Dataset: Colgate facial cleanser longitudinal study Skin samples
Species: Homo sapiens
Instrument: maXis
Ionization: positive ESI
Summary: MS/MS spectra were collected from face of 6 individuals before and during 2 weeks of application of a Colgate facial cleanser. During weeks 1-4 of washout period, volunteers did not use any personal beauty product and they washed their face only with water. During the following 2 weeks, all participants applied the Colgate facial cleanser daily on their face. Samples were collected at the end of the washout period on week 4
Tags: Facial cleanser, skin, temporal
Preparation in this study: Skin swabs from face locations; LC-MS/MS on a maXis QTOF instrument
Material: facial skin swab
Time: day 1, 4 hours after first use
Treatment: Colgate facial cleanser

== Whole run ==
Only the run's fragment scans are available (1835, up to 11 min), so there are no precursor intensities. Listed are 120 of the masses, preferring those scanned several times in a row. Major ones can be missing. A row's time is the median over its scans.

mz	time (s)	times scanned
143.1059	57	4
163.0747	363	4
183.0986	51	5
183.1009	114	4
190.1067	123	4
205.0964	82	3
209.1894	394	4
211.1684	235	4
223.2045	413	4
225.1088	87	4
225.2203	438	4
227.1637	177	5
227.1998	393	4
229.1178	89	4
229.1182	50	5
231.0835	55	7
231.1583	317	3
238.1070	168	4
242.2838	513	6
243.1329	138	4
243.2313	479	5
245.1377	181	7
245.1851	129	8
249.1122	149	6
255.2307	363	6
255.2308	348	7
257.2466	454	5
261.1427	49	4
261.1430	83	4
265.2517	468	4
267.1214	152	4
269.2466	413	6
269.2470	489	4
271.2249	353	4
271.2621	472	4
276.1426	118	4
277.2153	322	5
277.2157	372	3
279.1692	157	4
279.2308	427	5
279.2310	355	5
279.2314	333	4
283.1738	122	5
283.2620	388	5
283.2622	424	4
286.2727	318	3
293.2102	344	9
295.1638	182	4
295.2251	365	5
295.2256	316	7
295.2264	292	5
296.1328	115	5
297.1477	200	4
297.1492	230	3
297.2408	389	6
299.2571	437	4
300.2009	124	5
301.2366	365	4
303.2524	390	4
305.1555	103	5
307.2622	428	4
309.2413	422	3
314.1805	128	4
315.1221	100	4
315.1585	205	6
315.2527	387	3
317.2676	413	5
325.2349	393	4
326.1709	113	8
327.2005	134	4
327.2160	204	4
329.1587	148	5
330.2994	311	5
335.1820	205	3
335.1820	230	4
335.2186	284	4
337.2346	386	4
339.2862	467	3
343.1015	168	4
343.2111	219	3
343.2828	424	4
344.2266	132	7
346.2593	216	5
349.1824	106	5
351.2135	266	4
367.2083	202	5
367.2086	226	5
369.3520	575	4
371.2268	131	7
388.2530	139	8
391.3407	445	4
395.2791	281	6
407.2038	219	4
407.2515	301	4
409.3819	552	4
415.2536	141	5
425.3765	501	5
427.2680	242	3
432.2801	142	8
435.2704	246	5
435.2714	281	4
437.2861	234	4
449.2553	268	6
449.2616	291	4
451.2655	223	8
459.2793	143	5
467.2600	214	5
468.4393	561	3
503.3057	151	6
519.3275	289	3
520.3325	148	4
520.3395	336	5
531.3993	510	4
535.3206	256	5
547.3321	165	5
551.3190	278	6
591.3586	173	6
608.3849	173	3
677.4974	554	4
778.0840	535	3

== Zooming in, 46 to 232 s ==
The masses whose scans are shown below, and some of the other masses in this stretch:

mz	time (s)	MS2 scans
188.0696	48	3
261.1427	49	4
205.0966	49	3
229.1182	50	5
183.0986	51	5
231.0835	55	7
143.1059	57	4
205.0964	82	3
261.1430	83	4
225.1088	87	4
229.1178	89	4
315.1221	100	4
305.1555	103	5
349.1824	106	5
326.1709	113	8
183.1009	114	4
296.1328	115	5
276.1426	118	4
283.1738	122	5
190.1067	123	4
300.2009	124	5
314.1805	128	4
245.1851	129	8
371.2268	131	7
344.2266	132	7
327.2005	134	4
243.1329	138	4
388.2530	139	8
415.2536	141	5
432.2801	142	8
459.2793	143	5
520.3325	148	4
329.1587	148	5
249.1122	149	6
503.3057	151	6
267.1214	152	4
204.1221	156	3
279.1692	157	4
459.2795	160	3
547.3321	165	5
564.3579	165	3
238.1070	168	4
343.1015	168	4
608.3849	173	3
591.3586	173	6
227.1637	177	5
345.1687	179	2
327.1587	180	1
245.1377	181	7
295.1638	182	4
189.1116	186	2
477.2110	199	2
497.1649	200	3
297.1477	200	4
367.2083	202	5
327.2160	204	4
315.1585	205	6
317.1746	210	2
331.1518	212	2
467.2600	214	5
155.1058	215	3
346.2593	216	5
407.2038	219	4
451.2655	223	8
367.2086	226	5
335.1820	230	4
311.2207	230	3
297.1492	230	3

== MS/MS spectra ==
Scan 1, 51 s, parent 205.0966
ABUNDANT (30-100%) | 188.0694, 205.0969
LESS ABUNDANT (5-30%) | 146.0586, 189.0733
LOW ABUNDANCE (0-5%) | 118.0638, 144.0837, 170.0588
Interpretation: C11H12N2O2, seen as [M+H]+. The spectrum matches Tryptophan, NC(Cc1c[nH]c2ccccc12)C(=O)O (MSI level 2). Alternative with the same formula: O=C(O)CNCc1c[nH]c2ccccc12.
Peaks:
118.0638: C8H8N+ loss of C3H5NO2
146.0586: C9H8NO+ loss of C2H5NO
170.0588: C11H8NO+ loss of H2O + NH3
188.0694: C11H10NO2+ loss of NH3
205.0969: C11H13N2O2+ precursor

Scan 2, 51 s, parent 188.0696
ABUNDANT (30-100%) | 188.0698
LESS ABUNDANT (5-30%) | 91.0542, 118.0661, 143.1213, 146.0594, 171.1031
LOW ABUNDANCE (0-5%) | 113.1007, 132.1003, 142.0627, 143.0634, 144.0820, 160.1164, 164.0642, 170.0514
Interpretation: Appears at about the same time as scan 1, and together they fit one molecule, C11H12N2O2, as [M+H]+ there and [M+H-NH3]+ here. So this ion is probably C11H10NO2+.
Peaks:
91.0542: C7H7+ loss of C4H3NO2
146.0594: C9H8NO+ loss of C2H2O
188.0698: C11H10NO2+ precursor

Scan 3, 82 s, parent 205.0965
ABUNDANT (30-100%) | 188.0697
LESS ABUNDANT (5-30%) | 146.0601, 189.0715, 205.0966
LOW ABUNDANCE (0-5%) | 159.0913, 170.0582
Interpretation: C11H12N2O2, seen as [M+H]+. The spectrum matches Tryptophan, NC(Cc1c[nH]c2ccccc12)C(=O)O (MSI level 2). The isomer O=C(O)CNCc1c[nH]c2ccccc12 fits about as well.
Peaks:
146.0601: C9H8NO+ loss of C2H5NO
159.0913: C10H11N2+ loss of CH2O2
170.0582: C11H8NO+ loss of H2O + NH3
188.0697: C11H10NO2+ loss of NH3
205.0966: C11H13N2O2+ precursor

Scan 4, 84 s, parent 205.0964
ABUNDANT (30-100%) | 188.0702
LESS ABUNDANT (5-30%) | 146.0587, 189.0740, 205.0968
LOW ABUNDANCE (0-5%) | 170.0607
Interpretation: Ion formula C11H13N2O2+; adduct and structure open. (p = 1.00).
Peaks:
146.0587: C9H8NO+ loss of C2H5NO
188.0702: C11H10NO2+ loss of NH3
205.0968: C11H13N2O2+ precursor

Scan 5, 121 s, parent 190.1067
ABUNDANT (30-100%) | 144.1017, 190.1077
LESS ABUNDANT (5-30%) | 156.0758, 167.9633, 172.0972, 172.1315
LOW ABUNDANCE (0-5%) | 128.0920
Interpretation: Ion formula C8H16NO4+; adduct and structure open. (p = 1.00).
Peaks:
144.1017: C7H14NO2+ loss of CH2O2
172.0972: C8H14NO3+ loss of H2O
190.1077: C8H16NO4+ precursor

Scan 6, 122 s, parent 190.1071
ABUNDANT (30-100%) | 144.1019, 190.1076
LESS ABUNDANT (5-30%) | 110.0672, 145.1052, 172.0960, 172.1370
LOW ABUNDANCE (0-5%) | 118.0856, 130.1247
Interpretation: Ion formula C8H16NO4+; adduct and structure open. (p = 1.00).
Peaks:
118.0856: C5H12NO2+ loss of C3H4O2
144.1019: C7H14NO2+ loss of CH2O2
172.0960: C8H14NO3+ loss of H2O
190.1076: C8H16NO4+ precursor

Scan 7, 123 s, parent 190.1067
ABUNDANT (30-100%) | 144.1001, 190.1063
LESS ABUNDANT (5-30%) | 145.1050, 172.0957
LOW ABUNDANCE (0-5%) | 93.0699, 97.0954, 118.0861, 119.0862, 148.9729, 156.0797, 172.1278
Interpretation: Ion formula C8H16NO4+; adduct and structure open. (p = 1.00).
Peaks:
144.1001: C7H14NO2+ loss of CH2O2
172.0957: C8H14NO3+ loss of H2O
190.1063: C8H16NO4+ precursor

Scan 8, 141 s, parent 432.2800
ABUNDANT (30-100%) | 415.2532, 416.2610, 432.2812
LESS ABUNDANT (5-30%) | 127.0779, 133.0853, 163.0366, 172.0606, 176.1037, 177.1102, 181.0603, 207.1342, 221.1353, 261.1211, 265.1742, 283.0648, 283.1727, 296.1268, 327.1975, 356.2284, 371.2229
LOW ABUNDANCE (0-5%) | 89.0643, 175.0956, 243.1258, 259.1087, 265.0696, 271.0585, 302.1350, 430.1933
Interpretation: Ion formula C18H42NO10+; adduct and structure open. This ion alone may not settle the call. (p = 0.95).
Peaks:
133.0853: C6H13O3+
172.0606: C7H10NO4+
175.0956: C8H15O4+
177.1102: C8H17O4+
283.1727: C12H27O7+
327.1975: C14H31O8+
356.2284: C15H34NO8+ loss of C3H8O2
371.2229: C16H35O9+ loss of C2H7NO
415.2532: C18H39O10+ loss of NH3
432.2812: C18H42NO10+ precursor

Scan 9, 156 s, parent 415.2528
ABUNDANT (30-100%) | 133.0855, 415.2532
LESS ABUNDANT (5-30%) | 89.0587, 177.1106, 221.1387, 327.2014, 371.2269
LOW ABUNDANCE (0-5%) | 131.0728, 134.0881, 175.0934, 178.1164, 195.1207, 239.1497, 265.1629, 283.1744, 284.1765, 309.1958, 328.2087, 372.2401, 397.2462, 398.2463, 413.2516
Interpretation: [M+H]+ of Nonaethylene glycol (C18H38O10); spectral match. OCCOCCOCCOCCOCCOCCOCCOCCOCCO.
Peaks:
89.0587: C4H9O2+ (*CCOCCO)
133.0855: C6H13O3+ (*CCOCCOCCO)
177.1106: C8H17O4+ (*CCOCCOCCOCCO)
195.1207: C8H19O5+ (*OCCOCCOCCOCCO)
221.1387: C10H21O5+ (*CCOCCOCCOCCOCCO)
265.1629: C12H25O6+ (*CCOCCOCCOCCOCCOCCO)
283.1744: C12H27O7+ (*OCCOCCOCCOCCOCCOCCO)
327.2014: C14H31O8+ (*OCCOCCOCCOCCOCCOCCOCCO)
371.2269: C16H35O9+ loss of C2H4O

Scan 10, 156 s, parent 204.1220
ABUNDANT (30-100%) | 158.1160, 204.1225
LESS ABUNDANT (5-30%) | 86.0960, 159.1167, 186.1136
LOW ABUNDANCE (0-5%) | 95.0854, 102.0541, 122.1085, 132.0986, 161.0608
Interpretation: Ion formula C9H18NO4+; adduct and structure open. (p = 0.92).
Peaks:
86.0960: C5H12N+
158.1160: C8H16NO2+ loss of CH2O2
204.1225: C9H18NO4+ precursor

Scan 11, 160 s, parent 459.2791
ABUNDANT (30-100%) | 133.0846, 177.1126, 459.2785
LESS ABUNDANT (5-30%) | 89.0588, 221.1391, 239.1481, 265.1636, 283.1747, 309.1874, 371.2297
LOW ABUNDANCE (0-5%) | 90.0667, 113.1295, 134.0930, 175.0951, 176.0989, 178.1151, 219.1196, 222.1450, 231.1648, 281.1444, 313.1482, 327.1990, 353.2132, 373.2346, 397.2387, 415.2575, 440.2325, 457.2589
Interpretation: Putatively decaethylene glycol (C20H42O11, [M+H]+): OCCOCCOCCOCCOCCOCCOCCOCCOCCOCCO A positional isomer or stereoisomer could give the same spectrum.
Peaks:
89.0588: C4H9O2+ (*CCOCCO)
133.0846: C6H13O3+ (*CCOCCOCCO)
175.0951: C8H15O4+
177.1126: C8H17O4+ (*CCOCCOCCOCCO)
239.1481: C10H23O6+ (*OCCOCCOCCOCCOCCO)
265.1636: C12H25O6+ (*CCOCCOCCOCCOCCOCCO)
283.1747: C12H27O7+ (*OCCOCCOCCOCCOCCOCCO)
309.1874: C14H29O7+ (*CCOCCOCCOCCOCCOCCOCCO)
327.1990: C14H31O8+ (*OCCOCCOCCOCCOCCOCCOCCO)
353.2132: C16H33O8+ (*CCOCCOCCOCCOCCOCCOCCOCCO)
397.2387: C18H37O9+ (*CCOCCOCCOCCOCCOCCOCCOCCOCCO)
459.2785: C20H43O11+ precursor

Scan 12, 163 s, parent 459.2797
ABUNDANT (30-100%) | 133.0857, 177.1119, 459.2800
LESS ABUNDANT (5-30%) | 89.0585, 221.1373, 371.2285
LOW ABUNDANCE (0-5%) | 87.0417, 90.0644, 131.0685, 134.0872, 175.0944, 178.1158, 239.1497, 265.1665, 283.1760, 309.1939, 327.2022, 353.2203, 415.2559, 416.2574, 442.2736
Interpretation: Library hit: decaethylene glycol; C20H42O11; [M+H]+; OCCOCCOCCOCCOCCOCCOCCOCCOCCOCCO.
Peaks:
89.0585: C4H9O2+ (*CCOCCO)
131.0685: C6H11O3+
133.0857: C6H13O3+ (*CCOCCOCCO)
175.0944: C8H15O4+
177.1119: C8H17O4+ (*CCOCCOCCOCCO)
221.1373: C10H21O5+ (*CCOCCOCCOCCOCCO)
283.1760: C12H27O7+ (*OCCOCCOCCOCCOCCOCCO)
327.2022: C14H31O8+ (*OCCOCCOCCOCCOCCOCCOCCO)
371.2285: C16H35O9+ (*OCCOCCOCCOCCOCCOCCOCCOCCO)
459.2800: C20H43O11+ precursor

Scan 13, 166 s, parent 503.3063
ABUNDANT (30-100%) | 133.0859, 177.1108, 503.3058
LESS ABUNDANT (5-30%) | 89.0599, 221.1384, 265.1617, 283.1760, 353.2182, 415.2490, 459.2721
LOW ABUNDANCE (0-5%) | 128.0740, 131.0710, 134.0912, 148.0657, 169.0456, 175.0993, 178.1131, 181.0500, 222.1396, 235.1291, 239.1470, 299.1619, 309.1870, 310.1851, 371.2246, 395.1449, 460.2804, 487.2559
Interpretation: Ion formula C22H47O12+; adduct and structure open. (p = 0.99). Likely class: Organooxygen compounds.
Peaks:
89.0599: C4H9O2+
133.0859: C6H13O3+
177.1108: C8H17O4+
181.0500: C9H9O4+
221.1384: C10H21O5+
239.1470: C10H23O6+
265.1617: C12H25O6+
283.1760: C12H27O7+
309.1870: C14H29O7+
371.2246: C16H35O9+
415.2490: C18H39O10+ loss of C4H8O2
503.3058: C22H47O12+ precursor

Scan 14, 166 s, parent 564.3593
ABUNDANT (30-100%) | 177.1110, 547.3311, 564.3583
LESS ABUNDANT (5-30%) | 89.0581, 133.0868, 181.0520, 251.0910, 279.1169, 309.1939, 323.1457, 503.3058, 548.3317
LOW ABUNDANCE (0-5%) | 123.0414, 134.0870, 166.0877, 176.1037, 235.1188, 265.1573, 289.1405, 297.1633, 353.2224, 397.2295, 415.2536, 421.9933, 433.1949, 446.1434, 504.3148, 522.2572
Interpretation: Ion formula C24H54NO13+; adduct and structure open. (p = 1.00).
Peaks:
89.0581: C4H9O2+
177.1110: C8H17O4+
251.0910: C13H15O5+
265.1573: C19H21O+
289.1405: C17H21O4+
297.1633: C23H21+
415.2536: C18H39O10+
503.3058: C22H47O12+ loss of C2H7NO
547.3311: C24H51O13+ loss of NH3
564.3583: C24H54NO13+ precursor

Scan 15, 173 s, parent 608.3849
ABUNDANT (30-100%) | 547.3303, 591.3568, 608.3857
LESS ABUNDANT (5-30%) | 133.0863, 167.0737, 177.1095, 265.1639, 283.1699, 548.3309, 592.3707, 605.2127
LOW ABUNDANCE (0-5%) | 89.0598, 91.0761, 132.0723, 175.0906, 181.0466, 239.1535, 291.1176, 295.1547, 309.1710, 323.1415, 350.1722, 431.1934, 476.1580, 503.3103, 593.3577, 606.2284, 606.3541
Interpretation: C26H54O14, seen as [M+NH4]+; assigned to HO-PEG13-OH, OCCOCCOCCOCCOCCOCCOCCOCCOCCOCCOCCOCCOCCO. A better scan would help confirm this. (p = 0.93).
Peaks:
89.0598: C4H9O2+ (*CCOCCO)
91.0761: C4H11O2+ (*CCOCCO)
133.0863: C6H13O3+ (*CCOCCOCCO)
265.1639: C12H25O6+ (*CCOCCOCCOCCOCCOCCO)
283.1699: C19H23O2+
547.3303: C24H51O13+ (*OCCOCCOCCOCCOCCOCCOCCOCCOCCOCCOCCOCCO)
591.3568: C26H55O14+ loss of NH3
608.3857: C26H58NO14+ precursor
Chance of each structure for C26H54O14 [M+NH4]+:
HO-PEG13-OH, OCCOCCOCCOCCOCCOCCOCCOCCOCCOCCOCCOCCOCCO 93%
other 7%

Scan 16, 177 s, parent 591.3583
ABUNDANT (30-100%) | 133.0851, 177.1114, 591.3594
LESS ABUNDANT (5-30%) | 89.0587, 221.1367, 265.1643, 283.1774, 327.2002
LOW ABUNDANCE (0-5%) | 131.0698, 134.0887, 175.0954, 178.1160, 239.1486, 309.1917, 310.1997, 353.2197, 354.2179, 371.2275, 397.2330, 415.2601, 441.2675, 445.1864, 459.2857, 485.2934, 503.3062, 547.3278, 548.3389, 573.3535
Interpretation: Elutes with scan 15, and the two masses fit one molecule, C26H54O14, as [M+NH4]+ there and [M+H]+ here. So this ion is probably C26H55O14+.
Peaks:
89.0587: C4H9O2+
131.0698: C6H11O3+
133.0851: C6H13O3+
175.0954: C8H15O4+
177.1114: C8H17O4+
221.1367: C10H21O5+
239.1486: C10H23O6+
265.1643: C12H25O6+
309.1917: C14H29O7+
327.2002: C14H31O8+
371.2275: C16H35O9+
441.2675: C20H41O10+
485.2934: C22H45O11+
503.3062: C22H47O12+ loss of C4H8O2
547.3278: C24H51O13+ loss of C2H4O
591.3594: C26H55O14+ precursor

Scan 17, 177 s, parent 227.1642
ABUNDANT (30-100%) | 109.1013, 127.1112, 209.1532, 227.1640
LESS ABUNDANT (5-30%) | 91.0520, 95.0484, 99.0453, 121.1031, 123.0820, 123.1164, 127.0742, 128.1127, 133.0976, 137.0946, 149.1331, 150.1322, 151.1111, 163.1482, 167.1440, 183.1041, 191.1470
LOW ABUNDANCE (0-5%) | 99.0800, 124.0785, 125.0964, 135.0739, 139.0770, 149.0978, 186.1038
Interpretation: Likely formula C13H22O3 ([M+H]+, ion C13H23O3+). (p = 0.93).
Peaks:
95.0484: C6H7O+
99.0800: C6H11O+
109.1013: C8H13+
123.1164: C9H15+
125.0964: C8H13O+
127.0742: C7H11O2+
127.1112: C8H15O+
137.0946: C9H13O+ loss of C4H10O2
151.1111: C10H15O+ loss of C3H8O2
163.1482: C12H19+ loss of CH2O2 + H2O
209.1532: C13H21O2+ loss of H2O
227.1640: C13H23O3+ precursor

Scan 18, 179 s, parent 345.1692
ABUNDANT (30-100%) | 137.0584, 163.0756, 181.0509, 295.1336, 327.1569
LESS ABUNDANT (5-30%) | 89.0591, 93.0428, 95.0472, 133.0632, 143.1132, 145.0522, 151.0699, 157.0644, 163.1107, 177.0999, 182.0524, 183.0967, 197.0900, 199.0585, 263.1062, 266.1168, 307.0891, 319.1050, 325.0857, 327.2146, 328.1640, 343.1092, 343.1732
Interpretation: Ion formula C20H25O5+; adduct and structure open. (p = 1.00).
Peaks:
133.0632: C9H9O+
137.0584: C8H9O2+
157.0644: C11H9O+
163.0756: C10H11O2+
163.1107: C11H15O+
199.0585: C9H11O5+
263.1062: C18H15O2+
295.1336: C19H19O3+
327.1569: C20H23O4+ loss of H2O
Chance of each structure:
Secoisolariciresinol, COc1cc(CC(CO)C(CO)Cc2ccc(O)c(OC)c2)ccc1O as [M+H-H2O]+ 9%
3,4-Divanillyltetrahydrofuran, COc1cc(CC2COCC2Cc2ccc(O)c(OC)c2)ccc1O as [M+H]+ 6%
other 85%

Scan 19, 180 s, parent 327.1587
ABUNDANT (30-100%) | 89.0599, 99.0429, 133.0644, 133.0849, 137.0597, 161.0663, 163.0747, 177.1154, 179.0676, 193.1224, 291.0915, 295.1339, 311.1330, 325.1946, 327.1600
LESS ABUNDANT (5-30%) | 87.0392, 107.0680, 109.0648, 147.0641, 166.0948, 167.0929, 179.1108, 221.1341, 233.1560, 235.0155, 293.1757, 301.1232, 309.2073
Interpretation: Likely formula C20H22O4 ([M+H]+, ion C20H23O4+).

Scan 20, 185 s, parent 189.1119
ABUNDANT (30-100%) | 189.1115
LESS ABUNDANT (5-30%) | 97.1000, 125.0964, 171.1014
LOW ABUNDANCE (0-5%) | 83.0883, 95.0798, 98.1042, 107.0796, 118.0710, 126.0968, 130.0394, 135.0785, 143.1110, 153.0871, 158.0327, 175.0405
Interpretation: Neutral formula C9H16O4 ([M+H]+); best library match Azelaic acid, SMILES C(CCCCCC(=O)O)CC(=O)O. Shorthand FA 9:1;O2.
Peaks:
97.1000: C7H13+ loss of C2H4O4
125.0964: C8H13O+ loss of CH2O2 + H2O
135.0785: C9H11O+ loss of 3 H2O
171.1014: C9H15O3+ loss of H2O
189.1115: C9H17O4+ precursor

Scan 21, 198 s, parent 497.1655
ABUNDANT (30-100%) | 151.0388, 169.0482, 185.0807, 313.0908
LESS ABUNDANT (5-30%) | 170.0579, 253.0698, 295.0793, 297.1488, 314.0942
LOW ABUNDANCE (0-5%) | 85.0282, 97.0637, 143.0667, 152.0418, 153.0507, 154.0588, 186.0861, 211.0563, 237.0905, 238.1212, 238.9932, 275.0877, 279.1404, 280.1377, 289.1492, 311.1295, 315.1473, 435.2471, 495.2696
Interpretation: Likely formula C23H28O12 ([M+H]+, ion C23H29O12+). (p = 0.94). Likely class: Tannins.
Peaks:
151.0388: C8H7O3+
169.0482: C8H9O4+
185.0807: C9H13O4+
253.0698: C12H13O6+
279.1404: C12H23O7+
295.0793: C14H15O7+
297.1488: C19H21O3+
313.0908: C14H17O8+
Chance of each structure for C23H28O12 [M+H]+:
COc1cc(C(=O)OCC2OC(Oc3cc(OC)c(OC)c(OC)c3)C(O)C(O)C2O)ccc1O 52%
other 48%

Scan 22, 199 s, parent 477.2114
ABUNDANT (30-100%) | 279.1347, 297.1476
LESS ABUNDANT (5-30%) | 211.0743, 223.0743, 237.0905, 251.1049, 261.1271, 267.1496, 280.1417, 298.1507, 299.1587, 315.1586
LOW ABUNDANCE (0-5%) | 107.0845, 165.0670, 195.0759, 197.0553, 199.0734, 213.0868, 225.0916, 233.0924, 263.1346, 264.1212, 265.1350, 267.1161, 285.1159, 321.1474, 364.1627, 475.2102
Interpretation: Likely formula C25H32O9 ([M+H]+, ion C25H33O9+). (p = 0.95).
Peaks:
211.0743: C14H11O2+
223.0743: C15H11O2+
237.0905: C16H13O2+
251.1049: C17H15O2+
261.1271: C19H17O+
279.1347: C19H19O2+
297.1476: C19H21O3+
315.1586: C19H23O4+

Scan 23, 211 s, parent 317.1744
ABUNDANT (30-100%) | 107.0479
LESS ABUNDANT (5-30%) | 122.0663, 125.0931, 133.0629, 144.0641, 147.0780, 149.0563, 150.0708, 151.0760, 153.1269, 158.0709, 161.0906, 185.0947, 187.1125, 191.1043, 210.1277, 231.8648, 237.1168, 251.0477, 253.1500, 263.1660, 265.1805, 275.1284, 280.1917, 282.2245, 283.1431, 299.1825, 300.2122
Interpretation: Ion formula C19H25O4+; adduct and structure open. (p = 0.95).
Peaks:
107.0479: C7H7O+
133.0629: C9H9O+
153.1269: C10H17O+
185.0947: C13H13O+
191.1043: C12H15O2+
275.1284: C16H19O4+ loss of C3H6

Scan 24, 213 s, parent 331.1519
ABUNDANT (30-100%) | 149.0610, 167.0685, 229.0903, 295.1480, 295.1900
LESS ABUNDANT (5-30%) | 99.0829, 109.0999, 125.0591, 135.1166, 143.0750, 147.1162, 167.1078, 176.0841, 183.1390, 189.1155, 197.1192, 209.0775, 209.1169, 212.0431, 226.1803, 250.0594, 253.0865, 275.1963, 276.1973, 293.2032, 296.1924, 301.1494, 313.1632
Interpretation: Low-mass fragments fit 147.1162 C11H15+, 135.1166 C10H15+. Formula: undetermined. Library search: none.

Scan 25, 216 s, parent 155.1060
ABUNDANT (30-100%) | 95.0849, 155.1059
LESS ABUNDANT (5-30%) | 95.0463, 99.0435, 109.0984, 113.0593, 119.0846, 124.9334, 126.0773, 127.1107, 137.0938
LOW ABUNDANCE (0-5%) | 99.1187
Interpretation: Likely formula C9H14O2 ([M+H]+, ion C9H15O2+). (p = 0.97).
Peaks:
95.0849: C7H11+ loss of C2H4O2
99.0435: C5H7O2+ loss of C4H8
113.0593: C6H9O2+ loss of C3H6
119.0846: C9H11+ loss of 2 H2O
127.1107: C8H15O+ loss of CO
155.1059: C9H15O2+ precursor

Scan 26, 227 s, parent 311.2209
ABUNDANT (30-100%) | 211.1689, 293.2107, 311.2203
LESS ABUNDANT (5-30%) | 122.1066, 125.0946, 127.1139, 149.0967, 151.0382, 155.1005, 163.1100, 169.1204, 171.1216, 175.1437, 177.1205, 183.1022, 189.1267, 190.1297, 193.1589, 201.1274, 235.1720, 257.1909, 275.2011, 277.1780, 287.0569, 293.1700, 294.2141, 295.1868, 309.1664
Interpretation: Best ion formula, uncertain: C18H31O4+. (p = 0.90).
Peaks:
125.0946: C8H13O+
149.0967: C10H13O+
151.0382: C8H7O3+
163.1100: C11H15O+
169.1204: C10H17O2+
183.1022: C10H15O3+
193.1589: C13H21O+
211.1689: C13H23O2+
275.2011: C18H27O2+ loss of 2 H2O
277.1780: C17H25O3+
293.2107: C18H29O3+ loss of H2O
295.1868: C17H27O4+ loss of CH4
311.2203: C18H31O4+ precursor

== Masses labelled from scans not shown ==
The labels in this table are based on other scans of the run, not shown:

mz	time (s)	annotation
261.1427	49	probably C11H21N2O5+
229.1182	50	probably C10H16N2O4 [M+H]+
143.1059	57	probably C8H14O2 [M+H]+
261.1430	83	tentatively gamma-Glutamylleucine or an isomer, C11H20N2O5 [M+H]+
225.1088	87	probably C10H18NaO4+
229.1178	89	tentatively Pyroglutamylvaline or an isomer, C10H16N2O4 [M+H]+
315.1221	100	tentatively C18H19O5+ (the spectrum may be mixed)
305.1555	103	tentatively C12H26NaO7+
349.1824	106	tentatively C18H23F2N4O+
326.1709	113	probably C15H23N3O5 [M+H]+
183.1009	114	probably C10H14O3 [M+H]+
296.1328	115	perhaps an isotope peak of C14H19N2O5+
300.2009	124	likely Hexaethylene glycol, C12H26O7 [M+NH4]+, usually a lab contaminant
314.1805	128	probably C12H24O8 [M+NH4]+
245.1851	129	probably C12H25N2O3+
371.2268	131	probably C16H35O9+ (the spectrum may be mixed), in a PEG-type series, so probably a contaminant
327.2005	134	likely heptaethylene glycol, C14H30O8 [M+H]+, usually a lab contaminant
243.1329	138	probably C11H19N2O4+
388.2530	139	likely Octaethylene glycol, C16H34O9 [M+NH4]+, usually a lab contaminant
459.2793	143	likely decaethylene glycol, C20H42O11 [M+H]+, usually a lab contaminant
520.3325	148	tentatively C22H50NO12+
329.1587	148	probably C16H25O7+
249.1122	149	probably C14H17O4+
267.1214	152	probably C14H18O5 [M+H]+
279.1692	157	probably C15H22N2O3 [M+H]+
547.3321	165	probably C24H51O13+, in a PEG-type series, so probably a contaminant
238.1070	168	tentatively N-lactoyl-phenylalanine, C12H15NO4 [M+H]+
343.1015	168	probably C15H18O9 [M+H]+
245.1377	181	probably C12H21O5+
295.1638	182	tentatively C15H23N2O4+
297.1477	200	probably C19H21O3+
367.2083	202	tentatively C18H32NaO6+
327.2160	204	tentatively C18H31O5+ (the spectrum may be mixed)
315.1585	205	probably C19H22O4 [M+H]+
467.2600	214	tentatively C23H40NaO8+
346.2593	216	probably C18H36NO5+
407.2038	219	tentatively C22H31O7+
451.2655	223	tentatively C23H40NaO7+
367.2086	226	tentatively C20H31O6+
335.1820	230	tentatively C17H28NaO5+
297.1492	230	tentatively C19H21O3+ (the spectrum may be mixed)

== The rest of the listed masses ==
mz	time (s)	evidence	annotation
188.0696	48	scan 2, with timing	probably [M+H-NH3]+ of the molecule that gives 205.0966 (putatively Tryptophan or an isomer)
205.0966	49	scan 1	putatively Tryptophan or an isomer, C11H12N2O2 [M+H]+
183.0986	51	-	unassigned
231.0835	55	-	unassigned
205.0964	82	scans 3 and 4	putatively Tryptophan or an isomer, C11H12N2O2 [M+H]+
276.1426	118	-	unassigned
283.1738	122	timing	probably [M+H]+ of the molecule that gives 300.2009 (likely Hexaethylene glycol), usually a lab contaminant
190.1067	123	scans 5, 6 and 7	C8H16NO4+
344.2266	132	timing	probably [M+NH4]+ of the molecule that gives 327.2005 (likely heptaethylene glycol), usually a lab contaminant
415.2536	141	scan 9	putatively Nonaethylene glycol, C18H38O10 [M+H]+, usually a lab contaminant
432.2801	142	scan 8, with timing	probably [M+NH4]+ of the molecule that gives 415.2536 (putatively Nonaethylene glycol), usually a lab contaminant
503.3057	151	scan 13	C22H47O12+, in a PEG-type series, so probably a contaminant
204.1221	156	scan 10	C9H18NO4+
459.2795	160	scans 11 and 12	putatively decaethylene glycol, C20H42O11 [M+H]+, usually a lab contaminant
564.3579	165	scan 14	C24H54NO13+
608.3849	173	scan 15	likely HO-PEG13-OH, C26H54O14 [M+NH4]+, usually a lab contaminant
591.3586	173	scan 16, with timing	probably [M+H]+ of the molecule that gives 608.3849 (likely HO-PEG13-OH), usually a lab contaminant
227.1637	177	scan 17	probably C13H22O3 [M+H]+
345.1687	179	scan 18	C20H25O5+
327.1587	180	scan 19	probably C20H22O4 [M+H]+
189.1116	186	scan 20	putatively Azelaic acid, C9H16O4 [M+H]+
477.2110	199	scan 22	probably C25H32O9 [M+H]+
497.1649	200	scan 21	probably C23H28O12 [M+H]+
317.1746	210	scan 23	C19H25O4+
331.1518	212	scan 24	unassigned
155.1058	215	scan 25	probably C9H14O2 [M+H]+
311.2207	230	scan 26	tentatively C18H31O4+

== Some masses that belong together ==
- At 49 s, 2 masses probably come from one molecule, putatively Tryptophan or an isomer (C11H12N2O2): 205.0966 [M+H]+ and 188.0696 [M+H-NH3]+.
- At 124 s, 2 masses probably come from one molecule, likely Hexaethylene glycol (C12H26O7), usually a lab contaminant: 300.2009 [M+NH4]+ and 283.1738 [M+H]+.
- At 134 s, 2 masses probably come from one molecule, likely heptaethylene glycol (C14H30O8), usually a lab contaminant: 327.2005 [M+H]+ and 344.2266 [M+NH4]+.
- At 141 s, 2 masses probably come from one molecule, putatively Nonaethylene glycol (C18H38O10), usually a lab contaminant: 415.2536 [M+H]+ and 432.2801 [M+NH4]+.
- At 173 s, 2 masses probably come from one molecule, likely HO-PEG13-OH (C26H54O14), usually a lab contaminant: 608.3849 [M+NH4]+ and 591.3586 [M+H]+.